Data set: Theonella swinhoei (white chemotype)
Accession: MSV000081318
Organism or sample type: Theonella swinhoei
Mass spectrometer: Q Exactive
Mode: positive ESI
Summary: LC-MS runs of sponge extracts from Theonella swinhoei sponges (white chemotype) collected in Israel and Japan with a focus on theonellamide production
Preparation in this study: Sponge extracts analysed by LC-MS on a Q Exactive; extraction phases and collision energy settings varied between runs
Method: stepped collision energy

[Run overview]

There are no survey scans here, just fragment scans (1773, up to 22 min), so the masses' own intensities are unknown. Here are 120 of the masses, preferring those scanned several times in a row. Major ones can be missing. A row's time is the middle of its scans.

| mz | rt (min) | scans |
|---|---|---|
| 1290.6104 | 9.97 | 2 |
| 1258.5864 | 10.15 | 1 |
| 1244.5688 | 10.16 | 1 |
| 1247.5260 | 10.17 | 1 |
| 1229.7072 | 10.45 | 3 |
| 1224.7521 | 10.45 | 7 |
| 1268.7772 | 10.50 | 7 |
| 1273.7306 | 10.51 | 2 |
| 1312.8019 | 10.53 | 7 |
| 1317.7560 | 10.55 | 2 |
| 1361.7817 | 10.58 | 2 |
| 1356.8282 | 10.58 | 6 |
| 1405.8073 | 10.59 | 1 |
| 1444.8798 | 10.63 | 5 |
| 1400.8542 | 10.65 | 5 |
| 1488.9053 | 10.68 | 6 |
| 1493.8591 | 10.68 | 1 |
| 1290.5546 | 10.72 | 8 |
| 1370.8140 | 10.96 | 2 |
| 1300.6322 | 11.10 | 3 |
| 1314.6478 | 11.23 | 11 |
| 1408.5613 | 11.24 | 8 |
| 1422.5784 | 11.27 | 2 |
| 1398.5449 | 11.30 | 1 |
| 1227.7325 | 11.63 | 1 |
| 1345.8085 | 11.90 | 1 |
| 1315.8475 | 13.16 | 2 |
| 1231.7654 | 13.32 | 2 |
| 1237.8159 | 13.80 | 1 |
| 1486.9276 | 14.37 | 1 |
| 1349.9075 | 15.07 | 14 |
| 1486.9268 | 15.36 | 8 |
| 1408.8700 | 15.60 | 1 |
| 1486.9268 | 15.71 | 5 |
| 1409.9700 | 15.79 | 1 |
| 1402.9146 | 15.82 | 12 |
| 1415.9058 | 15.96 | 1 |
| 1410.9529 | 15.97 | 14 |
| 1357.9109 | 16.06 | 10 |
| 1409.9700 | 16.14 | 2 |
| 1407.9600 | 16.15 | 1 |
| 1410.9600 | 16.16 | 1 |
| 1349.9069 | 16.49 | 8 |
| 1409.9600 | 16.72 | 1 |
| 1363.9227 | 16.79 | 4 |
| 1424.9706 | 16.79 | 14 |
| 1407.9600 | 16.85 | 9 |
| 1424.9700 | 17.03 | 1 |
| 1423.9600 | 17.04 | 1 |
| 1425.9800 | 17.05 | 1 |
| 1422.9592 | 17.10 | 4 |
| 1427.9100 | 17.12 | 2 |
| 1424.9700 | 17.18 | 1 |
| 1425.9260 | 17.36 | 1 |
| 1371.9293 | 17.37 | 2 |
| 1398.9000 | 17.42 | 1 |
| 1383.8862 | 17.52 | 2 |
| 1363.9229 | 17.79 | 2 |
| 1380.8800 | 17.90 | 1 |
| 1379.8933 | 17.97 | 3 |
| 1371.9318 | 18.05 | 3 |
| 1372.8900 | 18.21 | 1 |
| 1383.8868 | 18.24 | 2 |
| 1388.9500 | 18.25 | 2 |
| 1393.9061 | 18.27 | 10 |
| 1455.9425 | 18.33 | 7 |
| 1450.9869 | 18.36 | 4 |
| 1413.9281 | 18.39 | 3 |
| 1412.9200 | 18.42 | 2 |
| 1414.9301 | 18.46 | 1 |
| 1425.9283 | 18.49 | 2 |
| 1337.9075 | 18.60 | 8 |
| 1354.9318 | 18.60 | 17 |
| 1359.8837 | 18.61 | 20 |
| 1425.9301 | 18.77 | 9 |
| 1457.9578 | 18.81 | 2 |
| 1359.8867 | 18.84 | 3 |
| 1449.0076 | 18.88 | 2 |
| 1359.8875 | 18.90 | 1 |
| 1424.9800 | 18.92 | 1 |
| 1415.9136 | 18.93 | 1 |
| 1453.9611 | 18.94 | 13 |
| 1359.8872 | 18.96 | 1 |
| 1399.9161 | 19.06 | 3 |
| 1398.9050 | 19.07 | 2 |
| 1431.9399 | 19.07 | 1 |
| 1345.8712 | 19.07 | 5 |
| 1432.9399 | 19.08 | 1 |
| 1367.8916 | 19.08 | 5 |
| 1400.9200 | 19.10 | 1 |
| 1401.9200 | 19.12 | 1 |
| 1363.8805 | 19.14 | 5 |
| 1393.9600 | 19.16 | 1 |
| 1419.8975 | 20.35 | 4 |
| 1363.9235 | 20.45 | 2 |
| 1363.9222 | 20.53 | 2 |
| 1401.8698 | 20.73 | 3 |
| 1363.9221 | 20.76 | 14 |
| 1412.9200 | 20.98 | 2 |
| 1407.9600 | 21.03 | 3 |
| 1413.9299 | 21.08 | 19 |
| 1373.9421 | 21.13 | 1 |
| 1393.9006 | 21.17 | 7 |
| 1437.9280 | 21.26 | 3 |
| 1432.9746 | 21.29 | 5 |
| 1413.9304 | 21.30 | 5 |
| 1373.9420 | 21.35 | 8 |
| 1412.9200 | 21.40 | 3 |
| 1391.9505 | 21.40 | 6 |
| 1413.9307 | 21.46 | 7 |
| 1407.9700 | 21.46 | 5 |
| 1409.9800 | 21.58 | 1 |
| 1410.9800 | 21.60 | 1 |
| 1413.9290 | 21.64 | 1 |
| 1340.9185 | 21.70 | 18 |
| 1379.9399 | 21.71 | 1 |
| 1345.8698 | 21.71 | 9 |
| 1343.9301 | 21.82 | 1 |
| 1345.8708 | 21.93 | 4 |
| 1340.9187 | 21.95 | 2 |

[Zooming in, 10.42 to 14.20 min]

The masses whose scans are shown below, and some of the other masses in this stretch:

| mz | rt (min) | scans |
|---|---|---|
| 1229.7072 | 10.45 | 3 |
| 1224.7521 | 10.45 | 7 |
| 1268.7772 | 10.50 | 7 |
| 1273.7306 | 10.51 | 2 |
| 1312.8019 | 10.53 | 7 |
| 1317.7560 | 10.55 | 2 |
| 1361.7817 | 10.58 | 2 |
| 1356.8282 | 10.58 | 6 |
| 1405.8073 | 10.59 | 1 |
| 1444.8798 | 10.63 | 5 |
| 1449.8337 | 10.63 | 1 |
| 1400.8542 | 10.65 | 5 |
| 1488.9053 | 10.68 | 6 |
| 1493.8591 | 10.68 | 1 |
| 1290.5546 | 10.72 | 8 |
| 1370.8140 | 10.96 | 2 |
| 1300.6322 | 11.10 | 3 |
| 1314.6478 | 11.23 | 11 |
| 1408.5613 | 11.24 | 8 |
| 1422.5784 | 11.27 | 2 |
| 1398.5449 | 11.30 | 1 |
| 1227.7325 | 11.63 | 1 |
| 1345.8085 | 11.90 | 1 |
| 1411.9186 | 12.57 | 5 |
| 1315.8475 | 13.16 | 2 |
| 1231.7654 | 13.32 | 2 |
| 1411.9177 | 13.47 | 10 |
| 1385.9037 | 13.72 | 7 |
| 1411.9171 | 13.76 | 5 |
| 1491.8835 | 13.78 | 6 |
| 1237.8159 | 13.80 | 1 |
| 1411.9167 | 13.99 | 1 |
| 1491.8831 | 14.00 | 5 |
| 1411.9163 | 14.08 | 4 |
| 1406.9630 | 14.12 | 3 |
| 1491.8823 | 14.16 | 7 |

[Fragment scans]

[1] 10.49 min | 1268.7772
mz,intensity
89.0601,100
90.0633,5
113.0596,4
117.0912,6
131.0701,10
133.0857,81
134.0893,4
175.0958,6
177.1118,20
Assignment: Tentatively OCCOCCOCCOCCOCCOCCOCCOCCOCCOCCOCCOCCOCCOCCOCCOCCOCCOCCOCCOCCOCCOCCOCCOCCOCCOCCOCCOCCO (C56H114O29, [M+NH4]+). Confidence 0.51.
Chance of each structure for C56H114O29 [M+NH4]+:
- OCCOCCOCCOCCOCCOCCOCCOCCOCCOCCOCCOCCOCCOCCOCCOCCOCCOCCOCCOCCOCCOCCOCCOCCOCCOCCOCCOCCO 51%
- none of these 49%

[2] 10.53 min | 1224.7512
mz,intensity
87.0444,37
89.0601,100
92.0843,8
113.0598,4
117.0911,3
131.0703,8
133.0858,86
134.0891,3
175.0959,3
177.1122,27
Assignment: Peaks explained: 177.1122 C8H17O4+, 131.0703 C6H11O3+, 89.0601 C4H9O2+, 87.0444 C4H7O2+. Ion C54H114NO28+, likely [M+NH4]+ of C54H110O28; structure open. Confidence 0.76.
Chance of each structure for C54H110O28 [M+NH4]+:
- heptacosaethylene glycol, OCCOCCOCCOCCOCCOCCOCCOCCOCCOCCOCCOCCOCCOCCOCCOCCOCCOCCOCCOCCOCCOCCOCCOCCOCCOCCOCCO 43%
- none of these 57%

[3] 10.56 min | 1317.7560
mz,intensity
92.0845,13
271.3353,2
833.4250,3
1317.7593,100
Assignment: Best ion formula, uncertain: C58H118NaO30+. Another ion of the same compound would help confirm this.

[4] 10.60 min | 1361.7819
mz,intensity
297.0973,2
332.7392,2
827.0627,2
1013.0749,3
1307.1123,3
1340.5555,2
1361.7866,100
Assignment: Best ion formula, uncertain: C60H122NaO31+. Another ion of the same compound would help confirm this.

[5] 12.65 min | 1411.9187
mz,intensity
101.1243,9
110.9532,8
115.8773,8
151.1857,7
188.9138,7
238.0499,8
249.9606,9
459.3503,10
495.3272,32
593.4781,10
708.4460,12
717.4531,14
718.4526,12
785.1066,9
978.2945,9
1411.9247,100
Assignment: Best ion formula, uncertain: C78H132NaO20+. A better scan would help confirm this.

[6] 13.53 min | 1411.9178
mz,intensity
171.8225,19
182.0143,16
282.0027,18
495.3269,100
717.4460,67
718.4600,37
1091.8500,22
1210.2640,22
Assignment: Best ion formula, uncertain: C78H132NaO20+. Confidence 0.57.

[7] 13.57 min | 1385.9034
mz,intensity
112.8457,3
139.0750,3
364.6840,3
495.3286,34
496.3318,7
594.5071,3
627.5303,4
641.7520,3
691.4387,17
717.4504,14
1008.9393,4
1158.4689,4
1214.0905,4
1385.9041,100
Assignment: Best ion formula, uncertain: C76H130NaO20+. A better scan would help confirm this.

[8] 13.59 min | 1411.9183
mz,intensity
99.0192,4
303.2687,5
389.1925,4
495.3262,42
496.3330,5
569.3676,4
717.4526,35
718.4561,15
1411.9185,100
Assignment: Assigned product ions: 389.1925 C29H25O+, 303.2687 C21H35O+. Best ion formula, uncertain: C78H132NaO20+. Confidence 0.78.

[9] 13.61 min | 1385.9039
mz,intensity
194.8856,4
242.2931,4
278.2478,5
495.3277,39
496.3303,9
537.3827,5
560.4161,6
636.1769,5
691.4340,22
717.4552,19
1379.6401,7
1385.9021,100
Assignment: Best ion formula, uncertain: C76H130NaO20+. A better scan would help confirm this.

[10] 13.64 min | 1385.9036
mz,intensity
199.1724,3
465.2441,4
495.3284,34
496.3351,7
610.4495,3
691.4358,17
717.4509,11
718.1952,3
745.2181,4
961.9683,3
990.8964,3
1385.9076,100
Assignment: Best ion formula, uncertain: C76H130NaO20+. A better scan would help confirm this. Confidence 0.74.
Chance of each structure for C76H130O20 [M+Na]+:
- hurghadolide A, COC1CC(C)OC(CCC(C)C(O)C(C)C2OC(=O)C=CC(C)=CCC(O)CC3C=CCC(CC(OC)C(C)C(O)CC(O)C(C)C(C(C)C(O)C(C)CCC4CC(OC)CC(C)O4)OC(=O)C(C)=CCC(O)CC4C=CCC(CC(OC)C(C)C(O)CC(O)C2C)O4)O3)C1 22%
- none of these 78%

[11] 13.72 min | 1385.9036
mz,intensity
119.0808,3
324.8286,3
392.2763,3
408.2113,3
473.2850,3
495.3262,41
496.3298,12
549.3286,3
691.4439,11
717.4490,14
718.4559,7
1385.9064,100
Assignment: Best ion formula, uncertain: C76H130NaO20+.

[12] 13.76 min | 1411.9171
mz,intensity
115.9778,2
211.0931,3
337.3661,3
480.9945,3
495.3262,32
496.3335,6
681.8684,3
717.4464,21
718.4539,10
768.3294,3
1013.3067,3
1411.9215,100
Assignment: Tentatively COC1CC(C)OC(CCC(C)C(O)C(C)C(O)C(C)C2CC(O)C(C)C(OC)CC3CC=CC(CC(O)CC=C(C)C=CC(=O)OC(C(C)C(O)C(C)C(O)C(C)CCC4CC(OC)CC(C)O4)CC(O)C(C)C(OC)CC4CC=CC(CC(O)CC=C(C)C=CC(=O)O2)O4)O3)C1 or a related isomer (C78H132O20, [M+Na]+). Another ion of the same compound would help confirm this. Confidence 0.50.

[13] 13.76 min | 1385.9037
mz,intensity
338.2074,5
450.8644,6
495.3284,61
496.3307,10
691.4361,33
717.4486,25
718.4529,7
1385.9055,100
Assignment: Best ion formula, uncertain: C76H130NaO20+.

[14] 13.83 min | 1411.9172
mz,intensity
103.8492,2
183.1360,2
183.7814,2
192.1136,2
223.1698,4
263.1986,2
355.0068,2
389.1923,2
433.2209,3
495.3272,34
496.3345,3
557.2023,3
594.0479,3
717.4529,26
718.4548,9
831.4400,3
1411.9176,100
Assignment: Assigned ions: 433.2209 C22H34NaO7+, 389.1923 C29H25O+, 355.0068 C15H8NaO9+. Best ion formula, uncertain: C78H132NaO20+. Confidence 0.57.

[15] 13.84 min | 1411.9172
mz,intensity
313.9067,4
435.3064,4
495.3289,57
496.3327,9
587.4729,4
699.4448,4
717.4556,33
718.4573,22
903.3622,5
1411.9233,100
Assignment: Fragment formulas: 903.3622 C43H60NaO19+, 435.3064 C33H39+. Best ion formula, uncertain: C78H132NaO20+.

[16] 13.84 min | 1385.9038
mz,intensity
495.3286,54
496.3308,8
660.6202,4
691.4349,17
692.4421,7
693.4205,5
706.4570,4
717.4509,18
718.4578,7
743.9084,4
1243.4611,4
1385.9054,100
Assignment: Best ion formula, uncertain: C76H130NaO20+.

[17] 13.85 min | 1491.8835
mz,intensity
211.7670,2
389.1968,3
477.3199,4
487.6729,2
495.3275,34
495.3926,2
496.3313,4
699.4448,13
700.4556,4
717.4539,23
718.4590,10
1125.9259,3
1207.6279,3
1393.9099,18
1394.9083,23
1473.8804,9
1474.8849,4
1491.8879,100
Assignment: Losses from the precursor: H2O to 1473.8804, H3PO4 to 1393.9099.

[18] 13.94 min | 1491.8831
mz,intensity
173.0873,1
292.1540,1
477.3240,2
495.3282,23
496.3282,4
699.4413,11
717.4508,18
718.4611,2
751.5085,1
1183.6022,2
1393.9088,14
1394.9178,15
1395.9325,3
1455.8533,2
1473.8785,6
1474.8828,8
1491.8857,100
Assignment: Losses from the precursor: H2O to 1473.8785, H3PO4 to 1393.9088.

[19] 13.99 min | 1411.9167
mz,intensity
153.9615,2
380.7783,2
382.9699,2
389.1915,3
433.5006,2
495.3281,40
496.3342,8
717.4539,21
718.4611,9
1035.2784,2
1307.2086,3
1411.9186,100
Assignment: Best ion formula, uncertain: C78H132NaO20+. Confidence 0.78.

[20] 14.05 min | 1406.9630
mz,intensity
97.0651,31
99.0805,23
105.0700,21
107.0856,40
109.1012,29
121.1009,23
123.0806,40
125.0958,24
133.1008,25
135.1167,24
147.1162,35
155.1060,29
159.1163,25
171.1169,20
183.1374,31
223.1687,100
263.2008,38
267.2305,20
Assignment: Assigned product ions: 107.0856 C8H11+, 97.0651 C6H9O+. Best ion formula, uncertain: C78H136NO20+. Confidence 0.51.

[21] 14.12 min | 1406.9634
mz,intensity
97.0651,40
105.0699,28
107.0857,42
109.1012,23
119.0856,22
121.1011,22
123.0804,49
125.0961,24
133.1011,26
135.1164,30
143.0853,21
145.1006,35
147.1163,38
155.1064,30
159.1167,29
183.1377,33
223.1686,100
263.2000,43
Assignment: Peaks explained: 107.0857 C8H11+, 105.0699 C8H9+, 97.0651 C6H9O+. Best ion formula, uncertain: C78H136NO20+. Confidence 0.51.

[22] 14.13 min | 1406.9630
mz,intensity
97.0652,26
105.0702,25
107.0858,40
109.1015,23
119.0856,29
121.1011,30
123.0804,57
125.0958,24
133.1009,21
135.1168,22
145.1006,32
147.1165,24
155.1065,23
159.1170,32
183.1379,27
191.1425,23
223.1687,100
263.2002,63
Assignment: Peaks explained: 119.0856 C9H11+, 107.0858 C8H11+. Best ion formula, uncertain: C78H136NO20+. Confidence 0.51.

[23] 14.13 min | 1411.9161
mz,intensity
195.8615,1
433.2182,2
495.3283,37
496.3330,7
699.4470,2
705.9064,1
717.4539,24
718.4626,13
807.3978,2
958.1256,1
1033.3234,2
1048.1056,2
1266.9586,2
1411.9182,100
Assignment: Best ion formula, uncertain: C78H132NaO20+. A better scan would help confirm this.

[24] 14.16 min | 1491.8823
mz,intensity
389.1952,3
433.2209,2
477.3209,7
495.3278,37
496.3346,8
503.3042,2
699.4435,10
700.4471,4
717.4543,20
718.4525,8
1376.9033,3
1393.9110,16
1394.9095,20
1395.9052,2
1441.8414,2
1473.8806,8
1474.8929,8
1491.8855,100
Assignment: Losses from the precursor: H2O to 1473.8806, H3PO4 to 1393.9110.

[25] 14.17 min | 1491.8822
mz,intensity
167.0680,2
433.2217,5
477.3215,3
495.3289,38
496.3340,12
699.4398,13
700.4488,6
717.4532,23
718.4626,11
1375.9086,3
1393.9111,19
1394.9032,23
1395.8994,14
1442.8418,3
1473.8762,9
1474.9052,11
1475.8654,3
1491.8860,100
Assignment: Losses from the precursor: H2O to 1473.8762, H3PO4 to 1393.9111.

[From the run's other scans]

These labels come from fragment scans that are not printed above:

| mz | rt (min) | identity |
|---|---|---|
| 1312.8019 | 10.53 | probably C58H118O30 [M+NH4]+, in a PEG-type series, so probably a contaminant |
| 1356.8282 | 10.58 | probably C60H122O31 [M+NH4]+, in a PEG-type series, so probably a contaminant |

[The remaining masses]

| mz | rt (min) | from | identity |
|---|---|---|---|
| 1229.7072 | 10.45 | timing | probably [M+Na]+ of the molecule that gives 1224.7521 (C54H110O28), in a PEG-type series, so probably a contaminant |
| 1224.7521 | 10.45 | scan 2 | probably C54H110O28 [M+NH4]+, in a PEG-type series, so probably a contaminant |
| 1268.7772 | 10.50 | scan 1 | tentatively OCCOCCOCCOCCOCCOCCOCCOCCOCCOCCOCCOCCOCCOCCOCCOCCOCCOCCOCCOCCOCCOCCOCCOCCOCCOCCOCCOCCO, C56H114O29 [M+NH4]+, usually a lab contaminant |
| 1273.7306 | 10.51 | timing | probably [M+Na]+ of the molecule that gives 1268.7772 (C56H114O29), usually a lab contaminant |
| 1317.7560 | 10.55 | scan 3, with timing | probably [M+Na]+ of the molecule that gives 1312.8019 (C58H118O30), in a PEG-type series, so probably a contaminant |
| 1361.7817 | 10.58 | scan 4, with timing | probably [M+Na]+ of the molecule that gives 1356.8282 (C60H122O31), in a PEG-type series, so probably a contaminant |
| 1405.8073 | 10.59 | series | probably an ethoxylated polymer, in a series with steps of C2H4O |
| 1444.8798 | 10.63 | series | probably an ethoxylated polymer, in a series with steps of C2H4O |
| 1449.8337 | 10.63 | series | probably an ethoxylated polymer, in a series with steps of C2H4O |
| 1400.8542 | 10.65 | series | probably an ethoxylated polymer, in a series with steps of C2H4O |
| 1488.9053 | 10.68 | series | probably an ethoxylated polymer, in a series with steps of C2H4O |
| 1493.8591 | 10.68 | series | probably an ethoxylated polymer, in a series with steps of C2H4O |
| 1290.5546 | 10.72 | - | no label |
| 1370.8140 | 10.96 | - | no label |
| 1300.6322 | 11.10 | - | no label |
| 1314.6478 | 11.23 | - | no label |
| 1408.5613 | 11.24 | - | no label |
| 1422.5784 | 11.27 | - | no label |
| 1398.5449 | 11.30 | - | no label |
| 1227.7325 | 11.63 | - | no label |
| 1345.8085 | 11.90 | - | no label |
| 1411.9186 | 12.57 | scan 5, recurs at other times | tentatively C78H132NaO20+ (perhaps background, or a peak's tail) |
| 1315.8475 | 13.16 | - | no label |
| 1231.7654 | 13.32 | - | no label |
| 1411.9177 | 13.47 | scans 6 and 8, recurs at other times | tentatively C78H132NaO20+ (perhaps background, or a peak's tail) |
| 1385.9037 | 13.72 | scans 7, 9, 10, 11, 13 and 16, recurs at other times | tentatively C76H130NaO20+ (perhaps background, or a peak's tail) |
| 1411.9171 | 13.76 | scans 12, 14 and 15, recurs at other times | tentatively COC1CC(C)OC(CCC(C)C(O)C(C)C(O)C(C)C2CC(O)C(C)C(OC)CC3CC=CC(CC(O)CC=C(C)C=CC(=O)OC(C(C)C(O)C(C)C(O)C(C)CCC4CC(OC)CC(C)O4)CC(O)C(C)C(OC)CC4CC=CC(CC(O)CC=C(C)C=CC(=O)O2)O4)O3)C1 or an isomer, C78H132O20 [M+Na]+ (perhaps background, or a peak's tail) |
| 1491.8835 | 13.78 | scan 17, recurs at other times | no label (perhaps background, or a peak's tail) |
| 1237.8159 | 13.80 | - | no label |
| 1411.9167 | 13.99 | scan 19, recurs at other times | tentatively C78H132NaO20+ (perhaps background, or a peak's tail) |
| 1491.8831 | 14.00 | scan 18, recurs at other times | no label (perhaps background, or a peak's tail) |
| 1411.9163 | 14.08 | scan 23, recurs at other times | tentatively C78H132NaO20+ (perhaps background, or a peak's tail) |
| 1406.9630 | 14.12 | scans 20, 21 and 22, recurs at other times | tentatively C78H136NO20+ (perhaps background, or a peak's tail) |
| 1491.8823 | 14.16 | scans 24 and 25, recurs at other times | no label (perhaps background, or a peak's tail) |

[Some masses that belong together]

- At 10.45 min, 2 masses probably come from one molecule, C54H110O28, in a PEG-type series, so probably a contaminant: 1224.7521 [M+NH4]+ and 1229.7072 [M+Na]+.
- At 10.50 min, 2 masses probably come from one molecule, tentatively OCCOCCOCCOCCOCCOCCOCCOCCOCCOCCOCCOCCOCCOCCOCCOCCOCCOCCOCCOCCOCCOCCOCCOCCOCCOCCOCCOCCO (C56H114O29), usually a lab contaminant: 1268.7772 [M+NH4]+ and 1273.7306 [M+Na]+.
- At 10.53 min, 2 masses probably come from one molecule, C58H118O30, in a PEG-type series, so probably a contaminant: 1312.8019 [M+NH4]+ and 1317.7560 [M+Na]+.
- At 10.58 min, 2 masses probably come from one molecule, C60H122O31, in a PEG-type series, so probably a contaminant: 1356.8282 [M+NH4]+ and 1361.7817 [M+Na]+.